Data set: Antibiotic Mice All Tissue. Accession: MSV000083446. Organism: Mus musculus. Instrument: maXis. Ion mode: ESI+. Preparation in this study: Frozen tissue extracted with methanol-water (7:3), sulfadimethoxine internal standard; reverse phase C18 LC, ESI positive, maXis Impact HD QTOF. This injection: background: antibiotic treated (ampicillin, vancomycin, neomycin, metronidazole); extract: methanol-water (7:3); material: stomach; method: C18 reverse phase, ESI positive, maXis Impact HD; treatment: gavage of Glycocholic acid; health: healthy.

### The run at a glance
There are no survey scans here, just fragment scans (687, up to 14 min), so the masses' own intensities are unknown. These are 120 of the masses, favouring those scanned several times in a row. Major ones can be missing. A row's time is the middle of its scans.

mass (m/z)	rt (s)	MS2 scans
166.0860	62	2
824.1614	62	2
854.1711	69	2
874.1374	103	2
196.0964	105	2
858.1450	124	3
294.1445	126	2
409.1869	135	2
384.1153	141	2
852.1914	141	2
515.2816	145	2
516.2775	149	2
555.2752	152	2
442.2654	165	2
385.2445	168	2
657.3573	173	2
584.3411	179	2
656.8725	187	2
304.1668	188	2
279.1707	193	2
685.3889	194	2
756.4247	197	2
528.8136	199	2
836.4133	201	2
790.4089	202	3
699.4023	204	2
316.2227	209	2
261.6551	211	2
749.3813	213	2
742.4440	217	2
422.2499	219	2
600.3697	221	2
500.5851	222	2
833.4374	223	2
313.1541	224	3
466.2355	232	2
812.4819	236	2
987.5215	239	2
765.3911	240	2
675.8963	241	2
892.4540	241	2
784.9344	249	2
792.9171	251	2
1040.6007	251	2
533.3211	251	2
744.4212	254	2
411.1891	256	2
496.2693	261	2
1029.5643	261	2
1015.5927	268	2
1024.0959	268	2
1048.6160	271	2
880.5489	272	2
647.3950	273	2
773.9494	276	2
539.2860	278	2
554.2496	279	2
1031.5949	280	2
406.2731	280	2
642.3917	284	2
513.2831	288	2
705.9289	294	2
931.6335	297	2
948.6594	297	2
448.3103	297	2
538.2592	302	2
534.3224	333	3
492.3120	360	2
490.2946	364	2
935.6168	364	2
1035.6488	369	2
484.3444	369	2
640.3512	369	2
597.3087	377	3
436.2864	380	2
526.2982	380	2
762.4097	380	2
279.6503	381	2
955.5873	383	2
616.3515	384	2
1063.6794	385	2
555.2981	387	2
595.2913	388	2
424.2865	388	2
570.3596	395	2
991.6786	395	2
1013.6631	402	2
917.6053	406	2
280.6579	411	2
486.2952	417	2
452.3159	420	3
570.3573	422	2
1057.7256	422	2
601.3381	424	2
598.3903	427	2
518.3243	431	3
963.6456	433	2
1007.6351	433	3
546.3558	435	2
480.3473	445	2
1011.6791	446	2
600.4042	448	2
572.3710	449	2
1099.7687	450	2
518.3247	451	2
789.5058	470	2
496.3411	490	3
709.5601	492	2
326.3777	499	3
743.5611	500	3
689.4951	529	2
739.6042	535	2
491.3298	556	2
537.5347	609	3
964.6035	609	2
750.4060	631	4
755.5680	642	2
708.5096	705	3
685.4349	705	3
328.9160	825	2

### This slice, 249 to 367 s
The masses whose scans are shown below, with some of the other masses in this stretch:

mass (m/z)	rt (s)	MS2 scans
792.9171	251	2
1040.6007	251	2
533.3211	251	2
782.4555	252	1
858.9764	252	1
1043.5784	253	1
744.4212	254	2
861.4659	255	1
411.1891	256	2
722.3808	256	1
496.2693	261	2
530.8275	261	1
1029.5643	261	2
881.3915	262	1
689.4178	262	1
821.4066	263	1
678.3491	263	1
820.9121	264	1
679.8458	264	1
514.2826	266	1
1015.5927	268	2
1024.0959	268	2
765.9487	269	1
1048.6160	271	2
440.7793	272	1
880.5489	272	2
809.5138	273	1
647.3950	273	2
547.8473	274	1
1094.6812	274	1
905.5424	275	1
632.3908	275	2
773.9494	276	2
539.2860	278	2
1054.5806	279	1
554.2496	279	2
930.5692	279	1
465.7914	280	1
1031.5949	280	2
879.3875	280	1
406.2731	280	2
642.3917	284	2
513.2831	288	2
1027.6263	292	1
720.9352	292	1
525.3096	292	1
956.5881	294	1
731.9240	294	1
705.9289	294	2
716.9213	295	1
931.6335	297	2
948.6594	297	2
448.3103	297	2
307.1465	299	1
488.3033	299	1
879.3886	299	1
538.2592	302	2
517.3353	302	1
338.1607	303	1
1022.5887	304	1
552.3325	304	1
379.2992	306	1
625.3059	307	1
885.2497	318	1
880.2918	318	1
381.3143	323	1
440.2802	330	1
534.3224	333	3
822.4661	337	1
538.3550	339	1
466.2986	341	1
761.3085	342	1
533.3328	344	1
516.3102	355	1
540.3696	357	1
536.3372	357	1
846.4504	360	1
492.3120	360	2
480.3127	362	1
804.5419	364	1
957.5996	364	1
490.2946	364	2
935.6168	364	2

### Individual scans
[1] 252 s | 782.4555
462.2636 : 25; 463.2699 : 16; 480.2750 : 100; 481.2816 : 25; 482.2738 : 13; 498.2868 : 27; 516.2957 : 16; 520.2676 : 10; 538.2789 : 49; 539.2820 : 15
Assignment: Best ion formula, uncertain: C41H68NO11S+. A better scan would help confirm this. (p = 0.70).
Peaks:
- 462.2636: C26H40NO4S+
- 538.2789: C28H44NO7S+
Chance of each structure for C41H67NO11S [M+H]+:
- CC(CCC(=O)NCCS(=O)(=O)O)C1CCC2C3C(OC4OC5OC6(C)CCC7C(C)CCC(C4C)C57OO6)CC4CC(O)CCC4(C)C3CC(O)C12C: 0.10
- CC(CCC(=O)NCCS(=O)(=O)O)C1CCC2C3C(O)CC4CC(OC5OC6OC7(C)CCC8C(C)CCC(C5C)C68OO7)CCC4(C)C3CC(O)C12C: 0.10
- CC(CCC(=O)NCCS(=O)(=O)O)C1CCC2C3C(O)C(O)C4CC(OC5OC6OC7(C)CCC8C(C)CCC(C5C)C68OO7)CCC4(C)C3CCC12C: 0.08
- not listed: 0.72

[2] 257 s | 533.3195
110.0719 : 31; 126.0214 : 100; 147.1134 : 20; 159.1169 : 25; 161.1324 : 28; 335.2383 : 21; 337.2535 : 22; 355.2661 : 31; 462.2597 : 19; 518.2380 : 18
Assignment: Best ion formula, uncertain: C29H45N2O7+. A better scan would help confirm this. (p = 0.70).
Peaks:
- 147.1134: C6H15N2O2+
- 159.1169: C12H15+
- 161.1324: C12H17+
- 335.2383: C24H31O+
- 337.2535: C24H33O+
- 355.2661: C24H35O2+
- 462.2597: C29H36NO4+

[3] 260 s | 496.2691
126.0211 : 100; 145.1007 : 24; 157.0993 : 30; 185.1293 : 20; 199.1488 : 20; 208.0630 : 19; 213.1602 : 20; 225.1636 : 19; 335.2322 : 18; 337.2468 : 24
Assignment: Likely formula C26H41NO6S ([M+H]+, ion C26H42NO6S+). (p = 0.71). Class: Steroids and steroid derivatives.
Peaks:
- 126.0211: C2H8NO3S+
- 145.1007: C11H13+
- 157.0993: C12H13+
- 199.1488: C15H19+
- 208.0630: C7H14NO4S+
- 225.1636: C17H21+

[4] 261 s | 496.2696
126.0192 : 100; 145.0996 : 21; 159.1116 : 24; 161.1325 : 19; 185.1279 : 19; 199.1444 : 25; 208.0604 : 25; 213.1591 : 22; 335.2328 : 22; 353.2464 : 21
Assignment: Likely formula C26H41NO6S ([M+H]+, ion C26H42NO6S+). (p = 0.74). Class: Steroids and steroid derivatives.
Peaks:
- 126.0192: C5H4NO3+
- 145.0996: C11H13+
- 161.1325: C12H17+
- 208.0604: C10H10NO4+
- 353.2464: C24H33O2+

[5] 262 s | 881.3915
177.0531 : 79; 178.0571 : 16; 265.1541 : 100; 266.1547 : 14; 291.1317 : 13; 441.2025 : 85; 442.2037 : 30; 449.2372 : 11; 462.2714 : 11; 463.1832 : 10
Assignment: Best ion formula, uncertain: C48H57N4O12+. A better scan would help confirm this. (p = 0.88).
Peaks:
- 265.1541: C14H21N2O3+

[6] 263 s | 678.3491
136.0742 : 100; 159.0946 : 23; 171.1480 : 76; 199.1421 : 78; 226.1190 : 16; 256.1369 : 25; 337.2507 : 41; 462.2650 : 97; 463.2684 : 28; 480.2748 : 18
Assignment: Likely formula C32H55NO12S ([M+H]+, ion C32H56NO12S+). A better scan would help confirm this. (p = 0.71).
Peaks:
- 136.0742: C8H10NO+
- 337.2507: C24H33O+
Chance of each structure for C32H55NO12S [M+H]+:
- CC(CCC(=O)NCCS(=O)(=O)O)C1CCC2C3C(O)CC4CC(OC5OC(CO)C(O)C(O)C5O)CCC4(C)C3CC(O)C12C: 0.32
- not listed: 0.68

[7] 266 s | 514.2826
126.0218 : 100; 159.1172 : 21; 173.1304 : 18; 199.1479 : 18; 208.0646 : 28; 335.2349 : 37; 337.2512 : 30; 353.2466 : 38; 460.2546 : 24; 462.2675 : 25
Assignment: Likely formula C26H43NO7S ([M+H]+, ion C26H44NO7S+). (p = 0.76). Class: Steroids and steroid derivatives.
Peaks:
- 126.0218: C2H8NO3S+
- 159.1172: C12H15+
- 199.1479: C15H19+
- 208.0646: C7H14NO4S+
- 335.2349: C24H31O+
- 337.2512: C24H33O+
- 353.2466: C24H33O2+
- 460.2546: C26H38NO4S+ loss of 3 H2O
Chance of each structure for C26H43NO7S [M+H]+:
- 7-oxo-taurodeoxycholate, CC(CCC(=O)NCCS(=O)(=O)O)C1CCC2C3C(=O)CC4CC(O)CCC4(C)C3CC(O)C12C: 0.11
- CC(CCC(=O)NCCS(=O)(=O)O)C1CCC2C3C(=O)C(O)C4CC(O)CCC4(C)C3CCC12C (in silico): 0.06
- not listed: 0.83

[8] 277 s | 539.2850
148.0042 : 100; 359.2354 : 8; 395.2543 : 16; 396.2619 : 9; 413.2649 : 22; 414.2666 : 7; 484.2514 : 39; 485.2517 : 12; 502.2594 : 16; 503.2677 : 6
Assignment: [M+Na]+ of C26H45NO7S; probably Taurocholic acid, CC(CCC(=O)NCCS(=O)(=O)O)C1CCC2C3C(O)CC4CC(O)CCC4(C)C3CC(O)C12C or a near isomer. What was isolated is the M+1 isotope of that ion. (p = 0.72)

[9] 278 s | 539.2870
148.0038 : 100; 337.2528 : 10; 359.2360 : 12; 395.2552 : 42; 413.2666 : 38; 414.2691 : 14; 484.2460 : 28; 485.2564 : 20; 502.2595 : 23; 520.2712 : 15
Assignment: [M+Na]+ of C26H45NO7S; probably Taurocholic acid, CC(CCC(=O)NCCS(=O)(=O)O)C1CCC2C3C(O)CC4CC(O)CCC4(C)C3CC(O)C12C or a near isomer. (p = 0.79) Class: Steroids and steroid derivatives. What was isolated is the M+1 isotope of that ion.

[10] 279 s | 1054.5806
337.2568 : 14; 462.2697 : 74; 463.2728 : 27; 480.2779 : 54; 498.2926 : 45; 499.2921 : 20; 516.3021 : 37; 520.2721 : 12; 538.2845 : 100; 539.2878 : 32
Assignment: Ion formula C52H90N2NaO14S2+; adduct and structure open. What was isolated is the M+1 isotope of that ion. (p = 0.98)

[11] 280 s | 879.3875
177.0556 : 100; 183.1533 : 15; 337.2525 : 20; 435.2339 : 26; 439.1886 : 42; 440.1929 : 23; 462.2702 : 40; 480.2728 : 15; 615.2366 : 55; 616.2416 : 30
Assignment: Best ion formula, uncertain: C48H55N4O12+. A better scan would help confirm this. (p = 0.71).
Peaks:
- 177.0556: C10H9O3+

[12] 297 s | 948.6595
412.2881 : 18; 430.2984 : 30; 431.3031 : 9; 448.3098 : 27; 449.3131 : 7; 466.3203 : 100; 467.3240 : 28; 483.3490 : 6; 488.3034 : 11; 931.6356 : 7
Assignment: Likely glycocholic acid, CC(CCC(=O)NCC(=O)O)C1CCC2C3C(O)CC4CC(O)CCC4(C)C3CC(O)C12C (C26H43NO6, [2M+NH4]+). (p = 0.74). Class: Steroids and steroid derivatives. This ion alone may not settle the call.
Peaks:
- 448.3098: C26H42NO5+
- 931.6356: C52H87N2O12+ loss of NH3

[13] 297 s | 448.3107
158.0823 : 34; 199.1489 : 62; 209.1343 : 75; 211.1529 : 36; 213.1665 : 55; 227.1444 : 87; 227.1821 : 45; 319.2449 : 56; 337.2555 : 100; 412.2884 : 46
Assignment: Appears at about the same time as scan 12, and the two masses fit one molecule, C26H43NO6, as [2M+NH4]+ there and [M+H-H2O]+ here. [M+H-H2O]+ of C26H43NO6; best candidate, uncertain: glycocholic acid, CC(CCC(=O)NCC(=O)O)C1CCC2C3C(O)CC4CC(O)CCC4(C)C3CC(O)C12C. A better scan would help confirm this. (p = 0.65).
Peaks:
- 158.0823: C7H12NO3+
- 199.1489: C15H19+
- 209.1343: C16H17+
- 227.1444: C16H19O+
- 227.1821: C17H23+
- 337.2555: C24H33O+
- 412.2884: C26H38NO3+ loss of 2 H2O
Chance of each structure for C26H43NO6 [M+H-H2O]+:
- glycocholic acid, CC(CCC(=O)NCC(=O)O)C1CCC2C3C(O)CC4CC(O)CCC4(C)C3CC(O)C12C: 0.65
- CC(CCC(=O)NCC(=O)O)C1CCC2C3(O)CCC4CC(O)CCC4(C)C3CC(O)C12C: 0.03
- not listed: 0.32

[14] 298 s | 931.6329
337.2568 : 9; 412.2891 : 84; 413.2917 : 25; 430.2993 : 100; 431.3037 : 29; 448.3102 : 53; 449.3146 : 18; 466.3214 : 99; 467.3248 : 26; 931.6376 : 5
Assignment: Elutes with scan 12, and together they fit one molecule, C26H43NO6, as [2M+NH4]+ there and [2M+H]+ here. That would make the ion C52H87N2O12+.
Peaks:
- 337.2568: C17H37O6+
- 448.3102: C26H42NO5+

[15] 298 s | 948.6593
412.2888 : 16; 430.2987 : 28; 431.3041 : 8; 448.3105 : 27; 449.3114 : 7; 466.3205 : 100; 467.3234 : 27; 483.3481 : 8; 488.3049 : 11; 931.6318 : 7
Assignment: Likely glycocholic acid, CC(CCC(=O)NCC(=O)O)C1CCC2C3C(O)CC4CC(O)CCC4(C)C3CC(O)C12C (C26H43NO6, [2M+NH4]+). (p = 0.75). Class: Steroids and steroid derivatives. This ion alone may not settle the call.
Peaks:
- 448.3105: C26H42NO5+
- 931.6318: C52H87N2O12+ loss of NH3

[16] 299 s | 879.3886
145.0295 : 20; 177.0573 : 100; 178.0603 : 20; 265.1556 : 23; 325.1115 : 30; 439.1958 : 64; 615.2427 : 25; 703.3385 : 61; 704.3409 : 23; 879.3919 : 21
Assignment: Likely formula C48H54N4O12 ([M+H]+, ion C48H55N4O12+). A better scan would help confirm this. (p = 0.77).
Peaks:
- 145.0295: C9H5O2+

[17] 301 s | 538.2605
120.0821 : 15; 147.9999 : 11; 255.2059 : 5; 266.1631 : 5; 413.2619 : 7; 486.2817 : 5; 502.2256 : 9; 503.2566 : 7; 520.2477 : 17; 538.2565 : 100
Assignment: Best ion formula, uncertain: C26H45KNO6S+. This ion alone may not settle the call. (p = 0.73).
Peaks:
- 120.0821: C8H10N+
- 147.9999: C2H7KNO4+
- 520.2477: C26H43KNO5S+ loss of H2O
- 538.2565: C26H45KNO6S+ (precursor)

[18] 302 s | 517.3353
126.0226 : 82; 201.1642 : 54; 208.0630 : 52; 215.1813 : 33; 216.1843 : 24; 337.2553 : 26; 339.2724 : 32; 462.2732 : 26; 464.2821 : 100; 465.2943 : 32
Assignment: Best ion formula, uncertain: C26H49N2O6S+. (p = 0.88).
Peaks:
- 126.0226: C2H8NO3S+
- 201.1642: C15H21+
- 208.0630: C7H14NO4S+
- 464.2821: C26H42NO4S+ loss of 2 H2O + NH3
- 465.2943: C22H45N2O6S+ loss of C4H4
Chance of each structure for C26H45NO6S [M+NH4]+:
- CC(CCC(=O)NCCS(=O)(=O)O)C1CCC2C1C(C)CC1C2C(O)CC2CC(O)CCC21C: 0.13
- Taurodeoxycholic acid, CC(CCC(=O)NCCS(=O)(=O)O)C1CCC2C3CCC4CC(O)CCC4(C)C3CC(O)C12C: 0.09
- CC(CCC(=O)NCCS(=O)(=O)O)C1CCC2C3C(O)CC4C(O)CCCC4(C)C3CCC12C: 0.03
- not listed: 0.75

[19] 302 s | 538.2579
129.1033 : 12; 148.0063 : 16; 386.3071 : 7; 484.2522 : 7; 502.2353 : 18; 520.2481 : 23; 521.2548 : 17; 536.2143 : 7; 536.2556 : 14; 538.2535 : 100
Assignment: Best ion formula, uncertain: C26H45KNO6S+. This ion alone may not settle the call. (p = 0.65).
Peaks:
- 148.0063: C4H6NO3S+
- 484.2522: C23H43KNO5S+ loss of C3H2O
- 502.2353: C26H41KNO4S+ loss of 2 H2O
- 520.2481: C26H43KNO5S+ loss of H2O

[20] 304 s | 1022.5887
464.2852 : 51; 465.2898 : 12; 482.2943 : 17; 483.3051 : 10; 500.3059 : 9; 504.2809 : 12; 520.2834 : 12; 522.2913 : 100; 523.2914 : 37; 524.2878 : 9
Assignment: Best ion formula, uncertain: C52H90N2NaO12S2+. What was isolated is the M+1 isotope of that ion.

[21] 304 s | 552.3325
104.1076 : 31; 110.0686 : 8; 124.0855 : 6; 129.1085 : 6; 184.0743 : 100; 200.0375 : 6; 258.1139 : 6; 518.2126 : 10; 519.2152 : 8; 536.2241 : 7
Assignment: A weak lead: LPC 18:2;O2, C26H50NO9P, [M+H]+. A better scan would help confirm this. (p = 0.70).
Peaks:
- 104.1076: C5H14NO+
- 258.1139: C15H16NO3+

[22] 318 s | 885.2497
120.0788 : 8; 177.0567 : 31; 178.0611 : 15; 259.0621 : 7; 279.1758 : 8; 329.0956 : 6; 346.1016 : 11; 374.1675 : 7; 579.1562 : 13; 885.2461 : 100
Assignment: [M+Na]+ of C40H46O21; probably COc1cc(C=CC(=O)OCC2OC(COC(C)=O)(OC3OC(COC(C)=O)C(OC(C)=O)C(O)C3OC(C)=O)C(OC(=O)C=Cc3ccc(O)c(OC)c3)C2O)ccc1O or a near isomer. This ion alone may not settle the call. (p = 0.85).
Peaks:
- 177.0567: C10H9O3+
- 259.0621: C14H11O5+
- 279.1758: C20H23O+
- 885.2461: C40H46NaO21+ (precursor)

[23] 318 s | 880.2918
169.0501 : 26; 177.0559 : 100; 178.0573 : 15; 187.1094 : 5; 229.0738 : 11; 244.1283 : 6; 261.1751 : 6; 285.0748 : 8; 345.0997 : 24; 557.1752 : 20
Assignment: Appears at about the same time as scan 22, and the two masses fit one molecule, C40H46O21, as [M+Na]+ there and [M+NH4]+ here. The ion is then C40H50NO21+.
Peaks:
- 169.0501: C8H9O4+
- 177.0559: C10H9O3+
- 285.0748: C16H13O5+
- 557.1752: C21H33O17+

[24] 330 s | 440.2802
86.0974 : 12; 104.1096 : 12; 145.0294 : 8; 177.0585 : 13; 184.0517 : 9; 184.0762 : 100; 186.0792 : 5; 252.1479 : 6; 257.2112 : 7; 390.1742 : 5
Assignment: Probably LPC 12:0, C20H42NO7P, as [M+H]+. A better scan would help confirm this. (p = 0.87).
Peaks:
- 86.0974: C5H12N+
- 145.0294: C9H5O2+
- 184.0762: C12H10NO+
- 257.2112: C15H29O3+

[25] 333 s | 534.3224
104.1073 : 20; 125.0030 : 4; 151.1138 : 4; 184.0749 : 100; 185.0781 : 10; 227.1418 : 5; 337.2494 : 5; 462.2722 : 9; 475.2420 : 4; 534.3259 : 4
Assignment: Best ion formula, uncertain: C24H50NNaO8P+. This ion alone may not settle the call. (p = 0.61).
Peaks:
- 104.1073: C5H14NO+
- 475.2420: C21H41NaO8P+ loss of C3H9N

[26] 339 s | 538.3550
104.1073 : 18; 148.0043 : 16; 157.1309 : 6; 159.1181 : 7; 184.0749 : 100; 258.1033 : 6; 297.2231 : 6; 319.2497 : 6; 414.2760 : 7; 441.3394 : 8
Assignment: Best ion formula, uncertain: C26H53NO8P+. (p = 0.56). Class: Glycerophospholipids.
Peaks:
- 104.1073: C5H14NO+
- 159.1181: C12H15+
- 319.2497: C17H35O5+

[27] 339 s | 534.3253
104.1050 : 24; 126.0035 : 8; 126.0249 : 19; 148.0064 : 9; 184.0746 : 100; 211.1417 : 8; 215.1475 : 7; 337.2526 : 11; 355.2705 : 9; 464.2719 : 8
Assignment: Best ion formula, uncertain: C26H49NO8P+. A better scan would help confirm this. (p = 0.71).
Peaks:
- 464.2719: C22H43NO7P+ loss of C4H6O

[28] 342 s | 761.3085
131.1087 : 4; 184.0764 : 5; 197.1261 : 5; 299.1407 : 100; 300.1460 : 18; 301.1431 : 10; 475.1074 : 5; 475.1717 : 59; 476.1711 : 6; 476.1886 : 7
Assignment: [M+H]+ of C39H44N4O12; a weak lead is Bilirubin glucuronide, C=CC1=C(C)C(=Cc2[nH]c(Cc3[nH]c(C=C4NC(=O)C(C)=C4C=C)c(C)c3CCC(=O)O)c(CCC(=O)OC3OC(C(=O)O)C(O)C(O)C3O)c2C)NC1=O or something close to it. (p = 0.52). Class: Tetrapyrroles and derivatives.
Peaks:
- 184.0764: C12H10NO+
- 197.1261: C5H17N4O4+
Chance of each structure for C39H44N4O12 [M+H]+:
- Bilirubin glucuronide, C=CC1=C(C)C(=Cc2[nH]c(Cc3[nH]c(C=C4NC(=O)C(C)=C4C=C)c(C)c3CCC(=O)O)c(CCC(=O)OC3OC(C(=O)O)C(O)C(O)C3O)c2C)NC1=O: 0.23
- mono(glucosyluronic acid)bilirubin, C=CC1=C(C)C(=Cc2[nH]c(Cc3[nH]c(C=C4NC(=O)C(C)=C4C=C)c(C)c3CCC(=O)OC3OC(C(=O)O)C(O)C(O)C3O)c(CCC(=O)O)c2C)NC1=O: 0.21
- C=CC1=C(C)C(=Cc2[nH]c(Cc3[nH]c(C=C4NC(=O)C(C)=C4C=C)c(C)c3CCC(=O)O)c(CCC(=O)OC3C(O)C(O)OC(C(=O)O)C3O)c2C)NC1=O: 0.03
- C=CC1=C(C)C(=Cc2[nH]c(Cc3[nH]c(C=C4NC(=O)C(C)=C4C=C)c(C)c3CCC(=O)O)c(CCC(=O)OC3C(O)OC(C(=O)O)C(O)C3O)c2C)NC1=O: 0.03
- not listed: 0.50

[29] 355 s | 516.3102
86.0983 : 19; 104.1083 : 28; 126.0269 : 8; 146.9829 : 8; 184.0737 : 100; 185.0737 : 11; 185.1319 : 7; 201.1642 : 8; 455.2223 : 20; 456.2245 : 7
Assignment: Probably LPC 18:4, C26H46NO7P, as [M+H]+. A better scan would help confirm this. (p = 0.83).
Peaks:
- 86.0983: C5H12N+
- 104.1083: C5H14NO+
- 146.9829: C4H4O4P+
- 185.1319: C14H17+
- 201.1642: C15H21+

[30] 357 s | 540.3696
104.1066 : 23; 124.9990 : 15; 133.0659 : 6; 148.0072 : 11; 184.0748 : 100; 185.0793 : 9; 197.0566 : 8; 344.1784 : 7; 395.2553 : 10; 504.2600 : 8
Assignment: Ion formula C26H55NO8P+; adduct and structure open. A better scan would help confirm this. (p = 0.94).
Peaks:
- 104.1066: C5H14NO+
- 124.9990: C2H6O4P+
- 133.0659: C9H9O+
- 197.0566: C6H14O5P+
- 395.2553: C19H40O6P+

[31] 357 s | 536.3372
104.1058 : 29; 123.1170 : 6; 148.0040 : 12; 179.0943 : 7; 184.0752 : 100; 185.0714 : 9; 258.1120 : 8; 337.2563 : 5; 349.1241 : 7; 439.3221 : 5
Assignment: Best ion formula, uncertain: C26H51NO8P+. (p = 0.66).
Peaks:
- 104.1058: C5H14NO+
- 123.1170: C9H15+

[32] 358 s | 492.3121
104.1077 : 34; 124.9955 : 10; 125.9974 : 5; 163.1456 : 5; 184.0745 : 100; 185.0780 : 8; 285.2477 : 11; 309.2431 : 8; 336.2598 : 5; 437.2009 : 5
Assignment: A weak lead: LPC 16:2, C24H46NO7P, [M+H]+. A better scan would help confirm this. (p = 0.65).
Peaks:
- 104.1077: C5H14NO+
- 309.2431: C19H33O3+

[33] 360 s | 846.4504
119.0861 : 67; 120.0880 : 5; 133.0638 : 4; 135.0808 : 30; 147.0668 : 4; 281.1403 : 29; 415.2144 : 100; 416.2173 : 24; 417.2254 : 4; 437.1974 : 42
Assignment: Best ion formula, uncertain: C48H64NO12+. This ion alone may not settle the call. (p = 0.71).
Peaks:
- 119.0861: C9H11+
- 135.0808: C9H11O+
- 147.0668: C6H11O4+
- 281.1403: C15H21O5+

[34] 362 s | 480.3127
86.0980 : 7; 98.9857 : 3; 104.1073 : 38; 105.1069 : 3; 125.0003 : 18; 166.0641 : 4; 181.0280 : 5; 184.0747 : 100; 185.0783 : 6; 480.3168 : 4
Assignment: Likely formula C23H46NO7P ([M+H]+, ion C23H47NO7P+). (p = 0.97). Class: Glycerophospholipids.
Peaks:
- 86.0980: C5H12N+
- 104.1073: C5H14NO+
- 125.0003: C2H6O4P+

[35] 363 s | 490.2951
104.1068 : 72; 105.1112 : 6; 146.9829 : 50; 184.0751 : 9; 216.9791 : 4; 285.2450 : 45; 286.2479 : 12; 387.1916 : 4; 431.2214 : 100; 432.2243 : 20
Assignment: A weak lead: LPC 14:0, C22H46NO7P, [M+Na]+. A better scan would help confirm this. (p = 0.66).
Peaks:
- 104.1068: C5H14NO+
- 387.1916: C17H33NaO6P+
- 431.2214: C19H37NaO7P+ loss of C3H9N

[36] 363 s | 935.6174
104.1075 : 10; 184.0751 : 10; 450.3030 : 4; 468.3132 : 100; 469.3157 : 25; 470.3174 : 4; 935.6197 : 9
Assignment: Comes out with scan 35, and the two masses fit one molecule, C22H46NO7P, as [M+Na]+ there and [2M+H]+ here. The ion is then C44H93N2O14P2+.
Peaks:
- 104.1075: C5H14NO+
- 935.6197: C44H93N2O14P2+ (precursor)

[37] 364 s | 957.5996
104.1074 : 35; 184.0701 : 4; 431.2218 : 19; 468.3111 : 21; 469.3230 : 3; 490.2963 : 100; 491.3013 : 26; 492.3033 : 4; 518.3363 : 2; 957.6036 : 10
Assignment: Comes out with scan 35, and the two masses fit one molecule, C22H46NO7P, as [M+Na]+ there and [2M+Na]+ here. The ion is then C44H92N2NaO14P2+.
Peaks:
- 104.1074: C5H14NO+

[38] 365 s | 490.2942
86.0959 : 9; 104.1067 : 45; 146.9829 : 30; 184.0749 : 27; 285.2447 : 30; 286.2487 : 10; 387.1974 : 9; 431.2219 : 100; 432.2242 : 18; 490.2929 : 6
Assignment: Probably LPC 14:0, C22H46NO7P, as [M+Na]+. A better scan would help confirm this. (p = 0.70).
Peaks:
- 86.0959: C5H12N+
- 104.1067: C5H14NO+
- 431.2219: C19H37NaO7P+ loss of C3H9N
- 490.2929: C22H46NNaO7P+ (precursor)

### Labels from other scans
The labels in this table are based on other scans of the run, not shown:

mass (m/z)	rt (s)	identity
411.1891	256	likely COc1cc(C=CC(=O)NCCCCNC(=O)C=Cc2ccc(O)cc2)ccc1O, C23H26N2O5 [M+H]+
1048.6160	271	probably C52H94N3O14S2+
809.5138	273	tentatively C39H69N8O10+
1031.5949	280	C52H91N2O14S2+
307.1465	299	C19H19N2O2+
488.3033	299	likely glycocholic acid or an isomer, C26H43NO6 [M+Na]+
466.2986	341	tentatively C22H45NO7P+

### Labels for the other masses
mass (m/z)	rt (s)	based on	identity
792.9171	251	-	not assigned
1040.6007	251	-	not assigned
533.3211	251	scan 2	tentatively C29H45N2O7+
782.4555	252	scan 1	tentatively C41H68NO11S+
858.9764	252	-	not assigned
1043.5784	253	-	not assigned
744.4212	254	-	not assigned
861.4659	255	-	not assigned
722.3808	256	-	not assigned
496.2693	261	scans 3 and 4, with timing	probably [M+H-H2O]+ of the molecule that gives 514.2826 (C26H43NO7S)
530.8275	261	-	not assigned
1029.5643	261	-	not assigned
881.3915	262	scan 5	tentatively C48H57N4O12+
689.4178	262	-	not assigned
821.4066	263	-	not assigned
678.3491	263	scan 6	probably C32H55NO12S [M+H]+
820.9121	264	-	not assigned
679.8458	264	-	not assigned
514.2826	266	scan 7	probably C26H43NO7S [M+H]+
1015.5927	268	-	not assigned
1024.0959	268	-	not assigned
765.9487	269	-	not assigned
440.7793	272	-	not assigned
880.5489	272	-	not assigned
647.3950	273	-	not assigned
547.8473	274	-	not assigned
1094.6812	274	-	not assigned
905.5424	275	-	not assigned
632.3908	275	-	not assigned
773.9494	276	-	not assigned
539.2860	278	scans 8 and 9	perhaps an isotope peak of C26H45NNaO7S+
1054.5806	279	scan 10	perhaps an isotope peak of C52H90N2NaO14S2+
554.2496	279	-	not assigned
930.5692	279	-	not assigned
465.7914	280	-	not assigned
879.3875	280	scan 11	tentatively C48H55N4O12+
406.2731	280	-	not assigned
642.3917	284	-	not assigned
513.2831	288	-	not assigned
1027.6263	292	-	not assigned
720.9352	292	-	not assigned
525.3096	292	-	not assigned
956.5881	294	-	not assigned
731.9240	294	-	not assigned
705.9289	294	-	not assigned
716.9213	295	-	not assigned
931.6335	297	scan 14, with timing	probably [2M+H]+ of the molecule that gives 488.3033 (likely glycocholic acid or an isomer)
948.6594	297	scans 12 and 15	likely glycocholic acid, C26H43NO6 [2M+NH4]+
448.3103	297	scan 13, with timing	probably [M+H-H2O]+ of the molecule that gives 948.6594 (likely glycocholic acid)
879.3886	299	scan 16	probably C48H54N4O12 [M+H]+
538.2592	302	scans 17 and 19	tentatively C26H45KNO6S+
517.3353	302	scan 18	tentatively C26H49N2O6S+
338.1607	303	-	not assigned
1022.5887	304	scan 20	perhaps an isotope peak of C52H90N2NaO12S2+
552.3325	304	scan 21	tentatively LPC 18:2;O2, C26H50NO9P [M+H]+
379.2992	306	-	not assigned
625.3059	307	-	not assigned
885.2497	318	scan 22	likely COc1cc(C=CC(=O)OCC2OC(COC(C)=O)(OC3OC(COC(C)=O)C(OC(C)=O)C(O)C3OC(C)=O)C(OC(=O)C=Cc3ccc(O)c(OC)c3)C2O)ccc1O or an isomer, C40H46O21 [M+Na]+
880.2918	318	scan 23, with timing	probably [M+NH4]+ of the molecule that gives 885.2497 (C40H46O21)
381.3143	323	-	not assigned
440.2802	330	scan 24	likely LPC 12:0, C20H42NO7P [M+H]+, often an added standard
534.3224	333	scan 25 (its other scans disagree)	tentatively C24H50NNaO8P+
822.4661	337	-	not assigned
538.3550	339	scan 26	tentatively C26H53NO8P+
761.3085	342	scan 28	tentatively Bilirubin glucuronide or an isomer, C39H44N4O12 [M+H]+
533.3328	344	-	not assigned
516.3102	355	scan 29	likely LPC 18:4, C26H46NO7P [M+H]+
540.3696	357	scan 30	probably C26H55NO8P+
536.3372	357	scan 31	tentatively C26H51NO8P+
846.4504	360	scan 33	tentatively C48H64NO12+
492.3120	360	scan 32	tentatively LPC 16:2, C24H46NO7P [M+H]+
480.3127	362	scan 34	probably C23H46NO7P [M+H]+
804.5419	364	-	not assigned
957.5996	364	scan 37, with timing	probably [2M+Na]+ of the molecule that gives 490.2946 (likely LPC 14:0)
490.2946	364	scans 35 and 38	likely LPC 14:0, C22H46NO7P [M+Na]+
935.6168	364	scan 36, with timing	probably [2M+H]+ of the molecule that gives 490.2946 (likely LPC 14:0)

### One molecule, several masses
- At 266 s, 2 masses probably come from one molecule, C26H43NO7S: 514.2826 [M+H]+ and 496.2693 [M+H-H2O]+.
- At 297 s, 2 masses probably come from one molecule, likely glycocholic acid (C26H43NO6): 948.6594 [2M+NH4]+ and 448.3103 [M+H-H2O]+.
- At 299 s, 2 masses probably come from one molecule, likely glycocholic acid or an isomer (C26H43NO6): 488.3033 [M+Na]+ and 931.6335 [2M+H]+.
- At 318 s, 2 masses probably come from one molecule, likely COc1cc(C=CC(=O)OCC2OC(COC(C)=O)(OC3OC(COC(C)=O)C(OC(C)=O)C(O)C3OC(C)=O)C(OC(=O)C=Cc3ccc(O)c(OC)c3)C2O)ccc1O or an isomer (C40H46O21): 885.2497 [M+Na]+ and 880.2918 [M+NH4]+.
- At 364 s, 3 masses probably come from one molecule, likely LPC 14:0 (C22H46NO7P): 490.2946 [M+Na]+, 935.6168 [2M+H]+ and 957.5996 [2M+Na]+.